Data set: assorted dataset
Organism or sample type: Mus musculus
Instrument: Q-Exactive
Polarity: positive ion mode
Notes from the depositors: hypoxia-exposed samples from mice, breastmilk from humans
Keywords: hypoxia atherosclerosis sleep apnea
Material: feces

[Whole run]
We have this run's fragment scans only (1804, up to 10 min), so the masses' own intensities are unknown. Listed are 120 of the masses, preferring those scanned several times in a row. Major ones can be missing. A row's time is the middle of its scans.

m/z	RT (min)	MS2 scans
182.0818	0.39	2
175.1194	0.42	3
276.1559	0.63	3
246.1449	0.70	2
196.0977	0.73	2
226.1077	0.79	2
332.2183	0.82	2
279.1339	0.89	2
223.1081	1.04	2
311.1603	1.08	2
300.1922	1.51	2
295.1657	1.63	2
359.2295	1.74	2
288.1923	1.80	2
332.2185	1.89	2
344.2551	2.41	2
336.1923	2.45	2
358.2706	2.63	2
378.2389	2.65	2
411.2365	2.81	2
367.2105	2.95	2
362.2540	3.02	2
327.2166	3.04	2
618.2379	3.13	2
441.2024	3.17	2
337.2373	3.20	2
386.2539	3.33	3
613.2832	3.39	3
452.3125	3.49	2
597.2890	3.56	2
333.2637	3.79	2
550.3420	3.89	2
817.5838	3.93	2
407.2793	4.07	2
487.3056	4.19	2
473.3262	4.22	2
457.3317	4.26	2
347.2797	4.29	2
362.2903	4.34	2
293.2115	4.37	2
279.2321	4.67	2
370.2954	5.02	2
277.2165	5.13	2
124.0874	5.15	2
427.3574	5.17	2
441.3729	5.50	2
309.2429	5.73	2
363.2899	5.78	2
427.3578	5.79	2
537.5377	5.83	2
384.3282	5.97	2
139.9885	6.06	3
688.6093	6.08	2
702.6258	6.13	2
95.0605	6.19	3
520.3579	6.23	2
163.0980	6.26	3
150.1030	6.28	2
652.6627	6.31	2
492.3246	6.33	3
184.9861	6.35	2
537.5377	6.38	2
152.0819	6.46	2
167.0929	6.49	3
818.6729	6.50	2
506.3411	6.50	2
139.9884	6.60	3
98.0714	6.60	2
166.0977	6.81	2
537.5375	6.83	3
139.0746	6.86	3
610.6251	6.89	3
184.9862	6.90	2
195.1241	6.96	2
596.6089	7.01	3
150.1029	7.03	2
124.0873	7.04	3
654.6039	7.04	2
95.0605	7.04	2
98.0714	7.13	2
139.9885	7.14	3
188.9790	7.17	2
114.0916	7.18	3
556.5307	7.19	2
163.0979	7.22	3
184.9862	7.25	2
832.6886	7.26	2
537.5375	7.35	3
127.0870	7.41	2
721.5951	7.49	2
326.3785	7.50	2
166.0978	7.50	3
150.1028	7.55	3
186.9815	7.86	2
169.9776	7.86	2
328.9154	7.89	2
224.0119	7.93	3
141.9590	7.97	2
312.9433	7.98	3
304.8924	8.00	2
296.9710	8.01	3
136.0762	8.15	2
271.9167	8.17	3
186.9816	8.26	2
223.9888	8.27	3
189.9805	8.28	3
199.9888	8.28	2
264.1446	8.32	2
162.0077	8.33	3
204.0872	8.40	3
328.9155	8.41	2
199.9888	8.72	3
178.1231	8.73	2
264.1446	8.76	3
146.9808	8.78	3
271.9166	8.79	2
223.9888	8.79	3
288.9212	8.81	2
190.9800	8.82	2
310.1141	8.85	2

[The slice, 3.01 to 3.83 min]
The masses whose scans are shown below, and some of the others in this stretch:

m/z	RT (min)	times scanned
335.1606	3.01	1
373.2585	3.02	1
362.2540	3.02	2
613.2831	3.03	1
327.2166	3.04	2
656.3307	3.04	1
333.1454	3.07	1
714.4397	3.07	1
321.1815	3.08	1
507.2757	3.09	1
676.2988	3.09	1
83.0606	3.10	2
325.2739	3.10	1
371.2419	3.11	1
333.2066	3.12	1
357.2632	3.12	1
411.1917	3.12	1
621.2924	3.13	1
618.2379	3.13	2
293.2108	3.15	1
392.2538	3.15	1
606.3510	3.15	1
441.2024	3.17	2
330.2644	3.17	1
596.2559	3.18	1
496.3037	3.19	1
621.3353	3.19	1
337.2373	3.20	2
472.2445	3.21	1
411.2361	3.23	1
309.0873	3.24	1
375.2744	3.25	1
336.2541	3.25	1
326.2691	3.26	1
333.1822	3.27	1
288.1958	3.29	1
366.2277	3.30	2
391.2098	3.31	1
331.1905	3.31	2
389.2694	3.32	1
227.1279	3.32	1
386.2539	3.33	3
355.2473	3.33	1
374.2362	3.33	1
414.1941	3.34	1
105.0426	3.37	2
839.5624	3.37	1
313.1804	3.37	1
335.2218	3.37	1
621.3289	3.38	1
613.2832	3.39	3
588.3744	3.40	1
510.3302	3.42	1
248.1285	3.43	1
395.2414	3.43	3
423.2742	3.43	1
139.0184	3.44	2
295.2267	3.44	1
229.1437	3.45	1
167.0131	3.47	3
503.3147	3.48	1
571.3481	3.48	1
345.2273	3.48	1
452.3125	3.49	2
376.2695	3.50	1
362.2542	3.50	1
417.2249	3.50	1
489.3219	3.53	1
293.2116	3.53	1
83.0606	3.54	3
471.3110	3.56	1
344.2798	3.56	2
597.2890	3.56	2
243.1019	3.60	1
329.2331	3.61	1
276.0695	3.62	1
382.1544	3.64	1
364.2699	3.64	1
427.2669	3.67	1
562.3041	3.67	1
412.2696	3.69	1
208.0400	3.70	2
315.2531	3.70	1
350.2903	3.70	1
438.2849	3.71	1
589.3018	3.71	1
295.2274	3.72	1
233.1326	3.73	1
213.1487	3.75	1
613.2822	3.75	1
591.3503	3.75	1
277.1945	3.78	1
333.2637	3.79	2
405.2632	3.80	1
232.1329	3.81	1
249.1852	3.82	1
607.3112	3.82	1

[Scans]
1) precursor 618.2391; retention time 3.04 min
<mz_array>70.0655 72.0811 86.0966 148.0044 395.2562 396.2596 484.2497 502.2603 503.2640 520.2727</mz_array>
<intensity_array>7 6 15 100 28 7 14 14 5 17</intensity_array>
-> Ion C26H45NNaO10S2+, likely [M+Na]+ of C26H45NO10S2; structure open. Estimated probability 0.96. Likely class: Steroids and steroid derivatives.
Possible structures for C26H45NO10S2 [M+Na]+ (probability): CC(CCC(=O)NCCS(=O)(=O)O)C1CCC2C3C(OS(=O)(=O)O)CC4CC(O)CCC4(C)C3CC(O)C12C: 10% | 3-Sulfocholyltaurine, CC(CCC(=O)NCCS(=O)(=O)O)C1CCC2C3C(O)CC4CC(OS(=O)(=O)O)CCC4(C)C3CC(O)C12C: 9% | CC(CCC(=O)NCCS(=O)(=O)O)C1CCC2C3C(OS(=O)(=O)O)C(O)C4CC(O)CCC4(C)C3CCC12C: 6% | none of these: 75%
Peak assignments: m/z 70.0655 C4H8N+ | m/z 72.0811 C4H10N+ | m/z 86.0966 C5H12N+ | m/z 148.0044 C2H7NNaO3S+ | m/z 520.2727 C26H43NNaO6S+

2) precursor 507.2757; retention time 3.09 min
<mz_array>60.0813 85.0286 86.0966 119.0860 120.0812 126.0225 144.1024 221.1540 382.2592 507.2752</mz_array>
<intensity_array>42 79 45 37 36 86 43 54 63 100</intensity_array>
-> Ion C23H43N2O8S+, likely [M+H]+ of C23H42N2O8S; structure open. Estimated probability 0.76.
Possible structures for C23H42N2O8S [M+H]+ (probability): C[N+](C)(C)CC(CC(=O)[O-])OC(=O)CCCCCCCC=CCCCC(=O)NCCS(=O)(=O)O (in silico): 11% | none of these: 89%
Peak assignments: m/z 60.0813 C3H10N+ | m/z 85.0286 C4H5O2+ | m/z 86.0966 C5H12N+ | m/z 119.0860 C9H11+ | m/z 120.0812 C8H10N+ | m/z 126.0225 C2H8NO3S+ | m/z 144.1024 C7H14NO2+ | m/z 221.1540 C14H21O2+ | m/z 382.2592 C21H36NO5+ | m/z 507.2752 C23H43N2O8S+ (precursor)

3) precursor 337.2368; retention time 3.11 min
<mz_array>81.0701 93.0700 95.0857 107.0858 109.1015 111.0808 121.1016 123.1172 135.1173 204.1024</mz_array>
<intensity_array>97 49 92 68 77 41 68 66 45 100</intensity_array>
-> The ion is C20H33O4+. Estimated probability 1.00. Likely class: Prenol lipids.
Peak assignments: m/z 81.0701 C6H9+ | m/z 93.0700 C7H9+ | m/z 95.0857 C7H11+ | m/z 107.0858 C8H11+ | m/z 109.1015 C8H13+ | m/z 111.0808 C7H11O+ | m/z 121.1016 C9H13+ | m/z 123.1172 C9H15+ | m/z 135.1173 C10H15+

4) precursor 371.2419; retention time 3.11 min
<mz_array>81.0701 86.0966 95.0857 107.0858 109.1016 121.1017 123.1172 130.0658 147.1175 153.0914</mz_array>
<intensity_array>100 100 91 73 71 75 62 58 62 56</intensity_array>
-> By mass alone: 147.1175 C11H15+, 130.0658 C9H8N+, 123.1172 C9H15+, 121.1017 C9H13+, 109.1016 C8H13+, 107.0858 C8H11+, 95.0857 C7H11+, 86.0966 C5H12N+, 81.0701 C6H9+.

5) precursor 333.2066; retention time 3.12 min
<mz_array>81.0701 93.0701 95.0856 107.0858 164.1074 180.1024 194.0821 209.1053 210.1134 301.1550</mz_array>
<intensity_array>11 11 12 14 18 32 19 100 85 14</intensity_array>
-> The ion is C20H29O4+. A better scan would help confirm this. Much of the strong signal is not assigned to this ion.

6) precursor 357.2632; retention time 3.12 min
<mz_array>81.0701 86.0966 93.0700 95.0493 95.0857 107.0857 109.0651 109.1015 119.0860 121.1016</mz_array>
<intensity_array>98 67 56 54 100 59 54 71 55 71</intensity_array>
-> By mass alone: 121.1016 C9H13+, 119.0860 C9H11+, 109.1015 C8H13+, 109.0651 C7H9O+, 107.0857 C8H11+, 95.0857 C7H11+, 95.0493 C6H7O+, 93.0700 C7H9+, 86.0966 C5H12N+, 81.0701 C6H9+.

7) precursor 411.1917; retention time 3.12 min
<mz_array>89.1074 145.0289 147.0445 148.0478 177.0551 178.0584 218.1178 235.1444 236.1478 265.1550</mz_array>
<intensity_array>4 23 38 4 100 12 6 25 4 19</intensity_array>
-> [M+H]+ of C23H26N2O5, probably COc1cc(C=CC(=O)NCCCCNC(=O)C=Cc2ccc(O)cc2)ccc1O. Estimated probability 0.72. Likely class: Cinnamic acids and derivatives.
Possible structures for C23H26N2O5 [M+H]+ (probability): COc1cc(C=CC(=O)NCCCCNC(=O)C=Cc2ccc(O)cc2)ccc1O: 72% | Coumaroyl feruloylputrescine, COc1cc(C=CC(=O)N(CCCCN)C(=O)C=Cc2ccc(O)cc2)ccc1O: 4% | none of these: 24%
Peak assignments: m/z 89.1074 C4H13N2+ | m/z 145.0289 C9H5O2+ | m/z 147.0445 C9H7O2+ coumaroyl acylium | m/z 177.0551 C10H9O3+ feruloyl acylium | m/z 218.1178 C13H16NO2+ from *CCCCNC(=O)C=Cc1ccc(O)cc1 | m/z 235.1444 C13H19N2O2+ from *NCCCCNC(=O)C=Cc1ccc(O)cc1 | m/z 265.1550 C14H21N2O3+

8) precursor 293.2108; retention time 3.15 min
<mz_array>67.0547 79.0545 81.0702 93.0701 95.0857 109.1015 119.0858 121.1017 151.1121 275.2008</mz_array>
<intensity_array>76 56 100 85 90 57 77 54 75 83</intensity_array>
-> Losses from the precursor: H2O to 275.2008. By mass alone: 151.1121 C10H15O+, 121.1017 C9H13+, 119.0858 C9H11+, 109.1015 C8H13+, 95.0857 C7H11+, 93.0701 C7H9+, 81.0702 C6H9+, 79.0545 C6H7+, 67.0547 C5H7+.

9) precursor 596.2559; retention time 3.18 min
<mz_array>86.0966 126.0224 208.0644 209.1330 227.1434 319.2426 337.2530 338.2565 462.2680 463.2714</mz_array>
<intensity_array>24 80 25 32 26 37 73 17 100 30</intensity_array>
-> Appears at about the same time as scan 1, and the two masses fit one molecule, C26H45NO10S2, as [M+Na]+ there and [M+H]+ here. That would make the ion C26H46NO10S2+.
Peak assignments: m/z 86.0966 C5H12N+ | m/z 126.0224 C2H8NO3S+ | m/z 208.0644 C7H14NO4S+ | m/z 209.1330 C16H17+ | m/z 227.1434 C16H19O+ | m/z 319.2426 C24H31+ | m/z 337.2530 C24H33O+

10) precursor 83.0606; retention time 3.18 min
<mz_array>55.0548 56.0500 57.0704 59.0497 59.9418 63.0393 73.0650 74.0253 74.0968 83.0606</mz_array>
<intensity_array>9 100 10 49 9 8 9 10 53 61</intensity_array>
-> Tentatively Fomepizole, Cc1cn[nH]c1 (C4H6N2, [M+H]+).

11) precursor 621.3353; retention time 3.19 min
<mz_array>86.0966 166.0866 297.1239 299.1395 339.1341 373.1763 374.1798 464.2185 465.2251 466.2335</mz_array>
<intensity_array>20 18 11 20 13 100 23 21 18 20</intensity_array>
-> By mass alone: 86.0966 C5H12N+.

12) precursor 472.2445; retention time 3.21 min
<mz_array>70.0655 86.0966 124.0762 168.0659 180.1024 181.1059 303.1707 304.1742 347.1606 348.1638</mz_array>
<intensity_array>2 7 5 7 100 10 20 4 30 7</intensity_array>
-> Tentative composition C25H34N3O6+. The call may need more than this one scan. Estimated probability 0.76.
Possible structures for C25H33N3O6 [M+H]+ (probability): O=C(C=Cc1ccc(O)c(O)c1)NCCCCNCCCNC(=O)CCc1ccc(O)c(O)c1: 14% | NCCCCN(CCCNC(=O)CCc1ccc(O)c(O)c1)C(=O)C=Cc1ccc(O)c(O)c1 (in silico): 3% | none of these: 83%
Peak assignments: m/z 86.0966 C5H12N+ | m/z 124.0762 C7H10NO+ | m/z 168.0659 C8H10NO3+ | m/z 180.1024 C10H14NO2+ | m/z 303.1707 C17H23N2O3+ | m/z 347.1606 C18H23N2O5+

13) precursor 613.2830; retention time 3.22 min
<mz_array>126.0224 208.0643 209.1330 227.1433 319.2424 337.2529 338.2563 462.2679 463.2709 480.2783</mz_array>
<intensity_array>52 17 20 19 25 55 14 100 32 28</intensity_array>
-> The ion is C26H49N2O10S2+. Estimated probability 0.99. Likely class: Steroids and steroid derivatives.
Peak assignments: m/z 126.0224 C2H8NO3S+ | m/z 208.0643 C7H14NO4S+ | m/z 227.1433 C16H19O+

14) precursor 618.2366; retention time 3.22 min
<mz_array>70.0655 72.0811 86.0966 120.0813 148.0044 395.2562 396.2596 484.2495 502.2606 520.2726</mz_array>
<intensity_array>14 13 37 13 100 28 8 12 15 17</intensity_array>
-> Ion C26H45NNaO10S2+, likely [M+Na]+ of C26H45NO10S2; structure open. Estimated probability 0.97. Likely class: Steroids and steroid derivatives.
Possible structures for C26H45NO10S2 [M+Na]+ (probability): CC(CCC(=O)NCCS(=O)(=O)O)C1CCC2C3C(OS(=O)(=O)O)CC4CC(O)CCC4(C)C3CC(O)C12C: 10% | 3-Sulfocholyltaurine, CC(CCC(=O)NCCS(=O)(=O)O)C1CCC2C3C(O)CC4CC(OS(=O)(=O)O)CCC4(C)C3CC(O)C12C: 9% | CC(CCC(=O)NCCS(=O)(=O)O)C1CCC2C3C(OS(=O)(=O)O)C(O)C4CC(O)CCC4(C)C3CCC12C: 6% | none of these: 75%
Peak assignments: m/z 70.0655 C4H8N+ | m/z 72.0811 C4H10N+ | m/z 86.0966 C5H12N+ | m/z 120.0813 C8H10N+ | m/z 148.0044 C2H7NNaO3S+ | m/z 502.2606 C25H42O8S+• | m/z 520.2726 C26H43NNaO6S+

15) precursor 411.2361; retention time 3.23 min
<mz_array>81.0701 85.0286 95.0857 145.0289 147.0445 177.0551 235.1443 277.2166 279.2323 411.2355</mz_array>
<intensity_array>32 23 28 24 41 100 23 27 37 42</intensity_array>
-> Tentative composition C22H35O7+. A better scan would help confirm this. Estimated probability 0.75.
Possible structures for C22H34O7 [M+H]+ (probability): Forskolin, C=CC1(C)CC(=O)C2(O)C(C)(O1)C(OC(C)=O)C(O)C1C(C)(C)CCC(O)C12C: 15% | none of these: 85%
Peak assignments: m/z 81.0701 C6H9+ | m/z 85.0286 C4H5O2+ | m/z 95.0857 C7H11+ | m/z 145.0289 C9H5O2+ | m/z 147.0445 C9H7O2+ | m/z 177.0551 C10H9O3+ | m/z 277.2166 C18H29O2+ | m/z 279.2323 C18H31O2+ | m/z 411.2355 C22H35O7+ (precursor)

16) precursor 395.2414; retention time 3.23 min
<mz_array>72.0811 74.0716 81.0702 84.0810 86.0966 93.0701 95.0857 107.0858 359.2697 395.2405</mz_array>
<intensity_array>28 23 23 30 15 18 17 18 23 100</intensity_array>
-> By mass alone: 107.0858 C8H11+, 95.0857 C7H11+, 93.0701 C7H9+, 86.0966 C5H12N+, 84.0810 C5H10N+, 81.0702 C6H9+, 74.0716 C2H8N3+, 72.0811 C4H10N+.

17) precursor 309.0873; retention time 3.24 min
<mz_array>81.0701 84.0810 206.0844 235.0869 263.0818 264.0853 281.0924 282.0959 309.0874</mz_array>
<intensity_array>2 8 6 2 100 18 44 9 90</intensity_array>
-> [M+H]+ of C17H12N2O4, probably Flazin, O=C(O)c1cc2c([nH]c3ccccc32)c(-c2ccc(CO)o2)n1. Estimated probability 0.74.
Possible structures for C17H12N2O4 [M+H]+ (probability): Flazin, O=C(O)c1cc2c([nH]c3ccccc32)c(-c2ccc(CO)o2)n1: 74% | none of these: 26%
Peak assignments: m/z 263.0818 C16H11N2O2+ | m/z 281.0924 C16H13N2O3+ | m/z 309.0874 C17H13N2O4+ (precursor)

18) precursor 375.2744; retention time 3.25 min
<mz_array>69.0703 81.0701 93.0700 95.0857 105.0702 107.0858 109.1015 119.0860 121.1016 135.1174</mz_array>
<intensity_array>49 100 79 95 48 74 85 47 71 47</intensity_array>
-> By mass alone: 135.1174 C10H15+, 121.1016 C9H13+, 119.0860 C9H11+, 109.1015 C8H13+, 107.0858 C8H11+, 105.0702 C8H9+, 95.0857 C7H11+, 93.0700 C7H9+, 81.0701 C6H9+, 69.0703 C5H9+.

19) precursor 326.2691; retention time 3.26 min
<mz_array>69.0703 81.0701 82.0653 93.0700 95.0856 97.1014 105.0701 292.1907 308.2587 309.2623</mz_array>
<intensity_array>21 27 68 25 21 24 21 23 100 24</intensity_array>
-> Tentatively the lipid SPB 19:3;O3 (C19H35NO3, [M+H]+). Estimated probability 0.73.
Peak assignments: m/z 69.0703 C5H9+ | m/z 81.0701 C6H9+ | m/z 82.0653 C5H8N+ | m/z 93.0700 C7H9+ | m/z 95.0856 C7H11+ | m/z 97.1014 C7H13+ | m/z 105.0701 C8H9+ | m/z 308.2587 C19H34NO2+

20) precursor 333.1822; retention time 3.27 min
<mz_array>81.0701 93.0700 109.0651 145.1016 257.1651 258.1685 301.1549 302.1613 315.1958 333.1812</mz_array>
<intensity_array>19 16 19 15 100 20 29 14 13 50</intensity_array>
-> Tentative composition C18H25N2O4+. Estimated probability 0.76.
Peak assignments: m/z 81.0701 C6H9+ | m/z 93.0700 C7H9+ | m/z 109.0651 C7H9O+ | m/z 145.1016 C11H13+ | m/z 257.1651 C16H21N2O+ | m/z 301.1549 C17H21N2O3+ | m/z 333.1812 C18H25N2O4+ (precursor)

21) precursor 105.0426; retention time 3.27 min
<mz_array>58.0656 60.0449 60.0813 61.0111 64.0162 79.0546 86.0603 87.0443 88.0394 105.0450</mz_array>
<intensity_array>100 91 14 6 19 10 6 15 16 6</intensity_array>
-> The ion is C4H6N2Na+. This ion alone may not settle the call. Much of the strong signal is not assigned to this ion.

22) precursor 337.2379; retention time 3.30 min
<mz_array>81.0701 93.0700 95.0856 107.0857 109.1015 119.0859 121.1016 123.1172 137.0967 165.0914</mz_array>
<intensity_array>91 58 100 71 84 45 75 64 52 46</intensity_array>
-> By mass alone: 137.0967 C9H13O+, 123.1172 C9H15+, 121.1016 C9H13+, 119.0859 C9H11+, 109.1015 C8H13+, 107.0857 C8H11+, 95.0856 C7H11+, 93.0700 C7H9+, 81.0701 C6H9+.

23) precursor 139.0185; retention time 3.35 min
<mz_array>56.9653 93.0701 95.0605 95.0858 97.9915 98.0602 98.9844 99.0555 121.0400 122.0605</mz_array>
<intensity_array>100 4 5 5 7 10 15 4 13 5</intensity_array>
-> Reads as inorganic or metal-containing ion. A better scan would help confirm this. Estimated probability 0.75.

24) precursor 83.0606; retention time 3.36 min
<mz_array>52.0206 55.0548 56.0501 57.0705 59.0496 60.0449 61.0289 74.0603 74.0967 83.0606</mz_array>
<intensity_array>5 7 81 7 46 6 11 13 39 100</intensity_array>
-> Tentatively Fomepizole, Cc1cn[nH]c1 (C4H6N2, [M+H]+).

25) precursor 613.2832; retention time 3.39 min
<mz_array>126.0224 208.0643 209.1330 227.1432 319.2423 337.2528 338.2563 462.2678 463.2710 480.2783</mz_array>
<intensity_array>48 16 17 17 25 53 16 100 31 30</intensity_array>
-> The ion is C26H49N2O10S2+. Estimated probability 0.99. Likely class: Steroids and steroid derivatives.
Peak assignments: m/z 126.0224 C2H8NO3S+ | m/z 208.0643 C7H14NO4S+ | m/z 227.1432 C16H19O+

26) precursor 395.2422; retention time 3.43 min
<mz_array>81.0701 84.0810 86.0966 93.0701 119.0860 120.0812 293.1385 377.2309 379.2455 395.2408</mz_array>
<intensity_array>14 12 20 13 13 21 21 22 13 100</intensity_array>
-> Candidate ion formulas, none certain: C21H32N4NaO2+, score 0.17. By mass alone: 120.0812 C8H10N+, 119.0860 C9H11+, 93.0701 C7H9+, 86.0966 C5H12N+, 84.0810 C5H10N+, 81.0701 C6H9+.

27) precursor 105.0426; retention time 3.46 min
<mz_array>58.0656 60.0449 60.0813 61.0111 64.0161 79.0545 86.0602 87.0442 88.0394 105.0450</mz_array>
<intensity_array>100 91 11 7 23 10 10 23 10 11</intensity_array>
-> Tentative composition C4H6N2Na+. This ion alone may not settle the call. Much of the strong signal is not assigned to this ion.

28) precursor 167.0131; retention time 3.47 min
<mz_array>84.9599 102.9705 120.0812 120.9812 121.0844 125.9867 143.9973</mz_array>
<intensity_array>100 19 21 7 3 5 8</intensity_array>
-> Reads as calcium adduct ion (CaC5H7N2O2+). Estimated probability 0.86.

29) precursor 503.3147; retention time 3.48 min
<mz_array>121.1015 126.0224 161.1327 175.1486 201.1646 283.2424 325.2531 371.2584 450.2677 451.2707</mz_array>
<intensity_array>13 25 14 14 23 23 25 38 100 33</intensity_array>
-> Tentatively CC(CC(=O)NCCS(=O)(=O)O)C1CCC2C3C(O)CC4CC(O)CCC4(C)C3CCC12C (C25H43NO6S, [M+NH4]+). Estimated probability 0.59. Likely class: Steroids and steroid derivatives.
Possible structures for C25H43NO6S [M+NH4]+ (probability): CC(CC(=O)NCCS(=O)(=O)O)C1CCC2C3C(O)CC4CC(O)CCC4(C)C3CCC12C: 59% | CC(CC(=O)NCCS(=O)(=O)O)C1CCC2C1C(C)CC1C2C(O)CC2CC(O)CCC21C: 8% | none of these: 33%
Peak assignments: m/z 121.1015 C9H13+ | m/z 126.0224 C2H8NO3S+ | m/z 161.1327 C12H17+ | m/z 175.1486 C13H19+ | m/z 201.1646 C15H21+ | m/z 325.2531 C23H33O+ | m/z 371.2584 C24H35O3+ | m/z 450.2677 C25H40NO4S+

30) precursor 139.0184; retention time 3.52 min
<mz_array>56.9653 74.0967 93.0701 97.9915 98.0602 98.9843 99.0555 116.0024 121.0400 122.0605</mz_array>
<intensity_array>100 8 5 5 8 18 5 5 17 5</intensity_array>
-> Unassigned.

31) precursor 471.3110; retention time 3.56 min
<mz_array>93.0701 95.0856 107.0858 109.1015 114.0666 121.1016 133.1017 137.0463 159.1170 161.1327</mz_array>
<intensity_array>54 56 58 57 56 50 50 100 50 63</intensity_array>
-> By mass alone: 161.1327 C12H17+, 159.1170 C12H15+, 137.0463 C5H5N4O+, 133.1017 C10H13+, 121.1016 C9H13+, 114.0666 C4H8N3O+, 109.1015 C8H13+, 107.0858 C8H11+, 95.0856 C7H11+, 93.0701 C7H9+.

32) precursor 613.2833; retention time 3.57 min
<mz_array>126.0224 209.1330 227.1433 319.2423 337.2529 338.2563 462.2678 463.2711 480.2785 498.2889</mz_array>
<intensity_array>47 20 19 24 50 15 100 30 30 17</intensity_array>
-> The ion is C26H49N2O10S2+. Estimated probability 0.99. Likely class: Steroids and steroid derivatives.
Peak assignments: m/z 126.0224 C2H8NO3S+ | m/z 227.1433 C16H19O+

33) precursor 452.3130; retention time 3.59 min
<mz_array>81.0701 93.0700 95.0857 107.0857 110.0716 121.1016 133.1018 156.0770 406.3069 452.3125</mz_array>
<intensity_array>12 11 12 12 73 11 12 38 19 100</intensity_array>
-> Ion C24H42N3O5+, likely [M+H]+ of C24H41N3O5; structure open. A better scan would help confirm this. Estimated probability 0.83.
Possible structures for C24H41N3O5 [M+H]+ (probability): O=C(O)CCCCCCCCCCCCCCCCC(=O)NC(Cc1cnc[nH]1)C(=O)O (in silico): 10% | O=C(CCCCCCCC1OC1CCCCCCCCO)NC(Cc1cnc[nH]1)C(=O)O (in silico): 3% | none of these: 87%
Peak assignments: m/z 81.0701 C6H9+ | m/z 93.0700 C7H9+ | m/z 95.0857 C7H11+ | m/z 107.0857 C8H11+ | m/z 110.0716 C5H8N3+ | m/z 121.1016 C9H13+ | m/z 133.1018 C10H13+ | m/z 156.0770 C6H10N3O2+ | m/z 406.3069 C23H40N3O3+ | m/z 452.3125 C24H42N3O5+ (precursor)

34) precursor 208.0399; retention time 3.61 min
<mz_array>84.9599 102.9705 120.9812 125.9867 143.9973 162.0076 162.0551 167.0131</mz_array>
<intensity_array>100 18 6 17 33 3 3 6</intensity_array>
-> Reads as calcium adduct ion (CaC7H10N3O2+). Estimated probability 0.80.

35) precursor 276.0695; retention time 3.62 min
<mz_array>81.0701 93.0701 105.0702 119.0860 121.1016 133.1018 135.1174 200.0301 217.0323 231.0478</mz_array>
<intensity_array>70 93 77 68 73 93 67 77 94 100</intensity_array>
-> Tentative composition C14H14NO3S+. A better scan would help confirm this. Estimated probability 0.89.
Peak assignments: m/z 81.0701 C6H9+ | m/z 93.0701 C7H9+ | m/z 105.0702 C8H9+ | m/z 119.0860 C9H11+ | m/z 200.0301 C12H8OS+• | m/z 217.0323 C12H9O2S+ | m/z 231.0478 C13H11O2S+

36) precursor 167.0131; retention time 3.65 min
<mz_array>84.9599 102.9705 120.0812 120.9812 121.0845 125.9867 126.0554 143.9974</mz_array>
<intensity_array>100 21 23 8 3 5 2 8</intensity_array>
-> Reads as calcium adduct ion (CaC5H7N2O2+). Estimated probability 0.86.

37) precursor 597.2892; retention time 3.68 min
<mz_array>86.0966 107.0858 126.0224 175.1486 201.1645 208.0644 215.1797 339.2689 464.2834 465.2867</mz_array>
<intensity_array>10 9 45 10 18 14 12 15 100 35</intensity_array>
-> The ion is C26H49N2O9S2+.

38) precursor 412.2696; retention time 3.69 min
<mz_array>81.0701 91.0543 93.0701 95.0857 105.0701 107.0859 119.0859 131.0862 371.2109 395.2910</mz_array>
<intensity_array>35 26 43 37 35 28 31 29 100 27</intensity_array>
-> The ion is C22H38NO6+. Estimated probability 1.00.
Peak assignments: m/z 81.0701 C6H9+ | m/z 91.0543 C7H7+ | m/z 93.0701 C7H9+ | m/z 95.0857 C7H11+ | m/z 105.0701 C8H9+ | m/z 107.0859 C8H11+ | m/z 119.0859 C9H11+ | m/z 131.0862 C10H11+

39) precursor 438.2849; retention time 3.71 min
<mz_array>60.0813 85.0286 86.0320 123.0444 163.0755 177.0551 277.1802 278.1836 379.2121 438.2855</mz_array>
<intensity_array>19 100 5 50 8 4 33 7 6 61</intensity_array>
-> acylcarnitine; CAR 17:4;O2; C24H39NO6; [M+H]+. The places of the oxygens and of any double bond are not determined.
Peak assignments: m/z 60.0813 C3H10N+ | m/z 85.0286 C4H5O2+ | m/z 123.0444 C7H7O2+ | m/z 163.0755 C10H11O2+ | m/z 177.0551 C10H9O3+ | m/z 277.1802 C17H25O3+ | m/z 379.2121 C21H31O6+ | m/z 438.2855 C24H40NO6+ (precursor)

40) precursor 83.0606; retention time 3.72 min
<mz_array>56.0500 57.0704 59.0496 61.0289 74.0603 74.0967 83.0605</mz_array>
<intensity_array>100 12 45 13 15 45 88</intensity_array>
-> Tentatively Fomepizole, Cc1cn[nH]c1 (C4H6N2, [M+H]+).

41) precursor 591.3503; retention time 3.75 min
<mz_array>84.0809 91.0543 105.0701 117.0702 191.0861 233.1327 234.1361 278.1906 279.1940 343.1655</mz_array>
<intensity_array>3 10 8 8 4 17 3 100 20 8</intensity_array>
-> By mass alone: 117.0702 C9H9+, 105.0701 C8H9+, 91.0543 C7H7+.

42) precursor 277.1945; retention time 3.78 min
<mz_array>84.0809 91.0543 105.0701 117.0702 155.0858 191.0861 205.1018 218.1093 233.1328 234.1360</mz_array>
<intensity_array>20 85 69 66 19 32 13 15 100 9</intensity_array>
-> Reads as calcium adduct ion (CaC15H29N2+). Estimated probability 0.51.

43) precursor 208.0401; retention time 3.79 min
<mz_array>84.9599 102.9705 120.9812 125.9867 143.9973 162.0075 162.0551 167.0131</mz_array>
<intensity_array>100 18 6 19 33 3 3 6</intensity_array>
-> Reads as calcium adduct ion (CaC7H10N3O2+). Estimated probability 0.80.

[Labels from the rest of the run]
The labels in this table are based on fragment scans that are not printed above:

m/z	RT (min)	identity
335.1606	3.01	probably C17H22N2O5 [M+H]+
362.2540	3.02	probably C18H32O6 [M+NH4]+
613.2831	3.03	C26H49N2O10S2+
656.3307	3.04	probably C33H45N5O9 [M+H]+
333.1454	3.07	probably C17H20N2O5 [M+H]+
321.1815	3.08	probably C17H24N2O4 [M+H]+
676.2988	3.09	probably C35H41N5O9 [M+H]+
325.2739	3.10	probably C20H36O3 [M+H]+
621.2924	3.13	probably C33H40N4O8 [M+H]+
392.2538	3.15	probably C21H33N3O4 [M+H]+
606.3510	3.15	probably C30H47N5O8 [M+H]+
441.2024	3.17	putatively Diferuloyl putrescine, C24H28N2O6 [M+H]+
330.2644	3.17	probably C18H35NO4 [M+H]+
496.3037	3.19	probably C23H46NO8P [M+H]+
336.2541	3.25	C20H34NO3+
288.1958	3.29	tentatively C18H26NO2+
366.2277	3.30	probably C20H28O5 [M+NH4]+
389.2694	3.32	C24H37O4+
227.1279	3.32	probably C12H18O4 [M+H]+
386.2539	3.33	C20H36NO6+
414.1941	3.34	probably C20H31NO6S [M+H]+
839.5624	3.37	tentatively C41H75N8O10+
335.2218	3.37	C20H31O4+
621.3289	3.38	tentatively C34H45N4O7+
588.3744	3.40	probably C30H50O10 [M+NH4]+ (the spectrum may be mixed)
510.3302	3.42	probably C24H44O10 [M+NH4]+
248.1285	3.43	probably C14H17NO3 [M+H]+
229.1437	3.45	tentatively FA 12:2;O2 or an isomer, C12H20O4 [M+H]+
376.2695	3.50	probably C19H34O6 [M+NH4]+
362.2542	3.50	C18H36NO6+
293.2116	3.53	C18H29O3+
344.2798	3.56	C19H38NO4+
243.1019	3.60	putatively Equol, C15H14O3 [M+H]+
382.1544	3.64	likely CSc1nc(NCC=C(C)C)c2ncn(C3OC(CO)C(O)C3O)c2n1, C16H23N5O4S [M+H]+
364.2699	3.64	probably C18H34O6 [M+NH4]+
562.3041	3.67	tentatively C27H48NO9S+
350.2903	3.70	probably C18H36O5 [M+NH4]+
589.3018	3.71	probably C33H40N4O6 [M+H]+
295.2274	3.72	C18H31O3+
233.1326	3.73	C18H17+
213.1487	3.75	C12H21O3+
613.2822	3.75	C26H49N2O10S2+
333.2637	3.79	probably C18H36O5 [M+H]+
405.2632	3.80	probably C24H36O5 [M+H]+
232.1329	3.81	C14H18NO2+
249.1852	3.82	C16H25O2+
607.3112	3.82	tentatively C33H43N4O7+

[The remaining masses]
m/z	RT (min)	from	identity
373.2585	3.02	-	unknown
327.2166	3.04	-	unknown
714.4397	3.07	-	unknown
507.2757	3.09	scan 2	probably C23H42N2O8S [M+H]+
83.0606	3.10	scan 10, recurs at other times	tentatively Fomepizole, C4H6N2 [M+H]+ (perhaps background, or a peak's tail)
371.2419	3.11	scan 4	unknown
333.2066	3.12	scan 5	probably C20H29O4+ (the spectrum may be mixed)
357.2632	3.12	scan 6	unknown
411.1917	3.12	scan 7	likely COc1cc(C=CC(=O)NCCCCNC(=O)C=Cc2ccc(O)cc2)ccc1O, C23H26N2O5 [M+H]+
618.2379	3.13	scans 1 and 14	probably C26H45NO10S2 [M+Na]+
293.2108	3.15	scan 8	unknown
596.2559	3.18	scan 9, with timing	probably [M+H]+ of the molecule that gives 618.2379 (C26H45NO10S2)
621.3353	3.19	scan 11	unknown
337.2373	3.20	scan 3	C20H33O4+
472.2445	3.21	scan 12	tentatively C25H34N3O6+
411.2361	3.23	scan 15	tentatively C22H35O7+
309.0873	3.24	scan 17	likely Flazin, C17H12N2O4 [M+H]+
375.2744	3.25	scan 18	unknown
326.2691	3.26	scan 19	tentatively SPB 19:3;O3, C19H35NO3 [M+H]+
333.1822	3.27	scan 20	tentatively C18H25N2O4+
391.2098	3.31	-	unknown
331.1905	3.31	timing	probably [M+H-H2O]+ of the molecule that gives 366.2277 (C20H28O5)
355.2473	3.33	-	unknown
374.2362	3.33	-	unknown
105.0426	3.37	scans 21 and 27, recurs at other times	probably C4H6N2Na+ (the spectrum may be mixed) (perhaps background, or a peak's tail)
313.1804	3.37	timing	probably [M+H-2H2O]+ of the molecule that gives 366.2277 (C20H28O5)
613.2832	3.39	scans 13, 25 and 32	C26H49N2O10S2+
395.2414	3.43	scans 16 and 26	unknown
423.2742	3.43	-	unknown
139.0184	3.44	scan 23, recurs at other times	probably an inorganic or metal-containing ion (perhaps background, or a peak's tail)
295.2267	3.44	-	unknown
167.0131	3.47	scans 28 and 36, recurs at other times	probably a calcium adduct ion (perhaps background, or a peak's tail)
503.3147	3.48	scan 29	tentatively CC(CC(=O)NCCS(=O)(=O)O)C1CCC2C3C(O)CC4CC(O)CCC4(C)C3CCC12C, C25H43NO6S [M+NH4]+
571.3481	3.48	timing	probably [M+H]+ of the molecule that gives 588.3744 (C30H50O10)
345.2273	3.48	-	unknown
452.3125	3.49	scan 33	probably C24H41N3O5 [M+H]+
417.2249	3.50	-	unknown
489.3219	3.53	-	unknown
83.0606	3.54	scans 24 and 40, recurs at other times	tentatively Fomepizole, C4H6N2 [M+H]+ (perhaps background, or a peak's tail)
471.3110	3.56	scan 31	unknown
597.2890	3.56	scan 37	probably C26H49N2O9S2+
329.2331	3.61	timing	probably [M+H-H2O]+ of the molecule that gives 364.2699 (C18H34O6)
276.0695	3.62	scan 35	tentatively C14H14NO3S+
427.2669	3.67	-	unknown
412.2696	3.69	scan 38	C22H38NO6+
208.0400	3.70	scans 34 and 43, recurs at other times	probably a calcium adduct ion (perhaps background, or a peak's tail)
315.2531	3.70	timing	probably [M+H-H2O]+ of the molecule that gives 350.2903 (C18H36O5)
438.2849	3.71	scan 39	CAR 17:4;O2, C24H39NO6 [M+H]+
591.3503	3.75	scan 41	unknown
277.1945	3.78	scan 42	probably a calcium adduct ion

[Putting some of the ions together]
- At 3.13 min, 2 masses probably come from one molecule, C26H45NO10S2: 618.2379 [M+Na]+ and 596.2559 [M+H]+.
- At 3.30 min, 3 masses probably come from one molecule, C20H28O5: 366.2277 [M+NH4]+, 331.1905 [M+H-H2O]+ and 313.1804 [M+H-2H2O]+.
- At 3.40 min, 2 masses probably come from one molecule, C30H50O10: 588.3744 [M+NH4]+ and 571.3481 [M+H]+.
- At 3.64 min, 2 masses probably come from one molecule, C18H34O6: 364.2699 [M+NH4]+ and 329.2331 [M+H-H2O]+.
- At 3.70 min, 2 masses probably come from one molecule, C18H36O5: 350.2903 [M+NH4]+ and 315.2531 [M+H-H2O]+.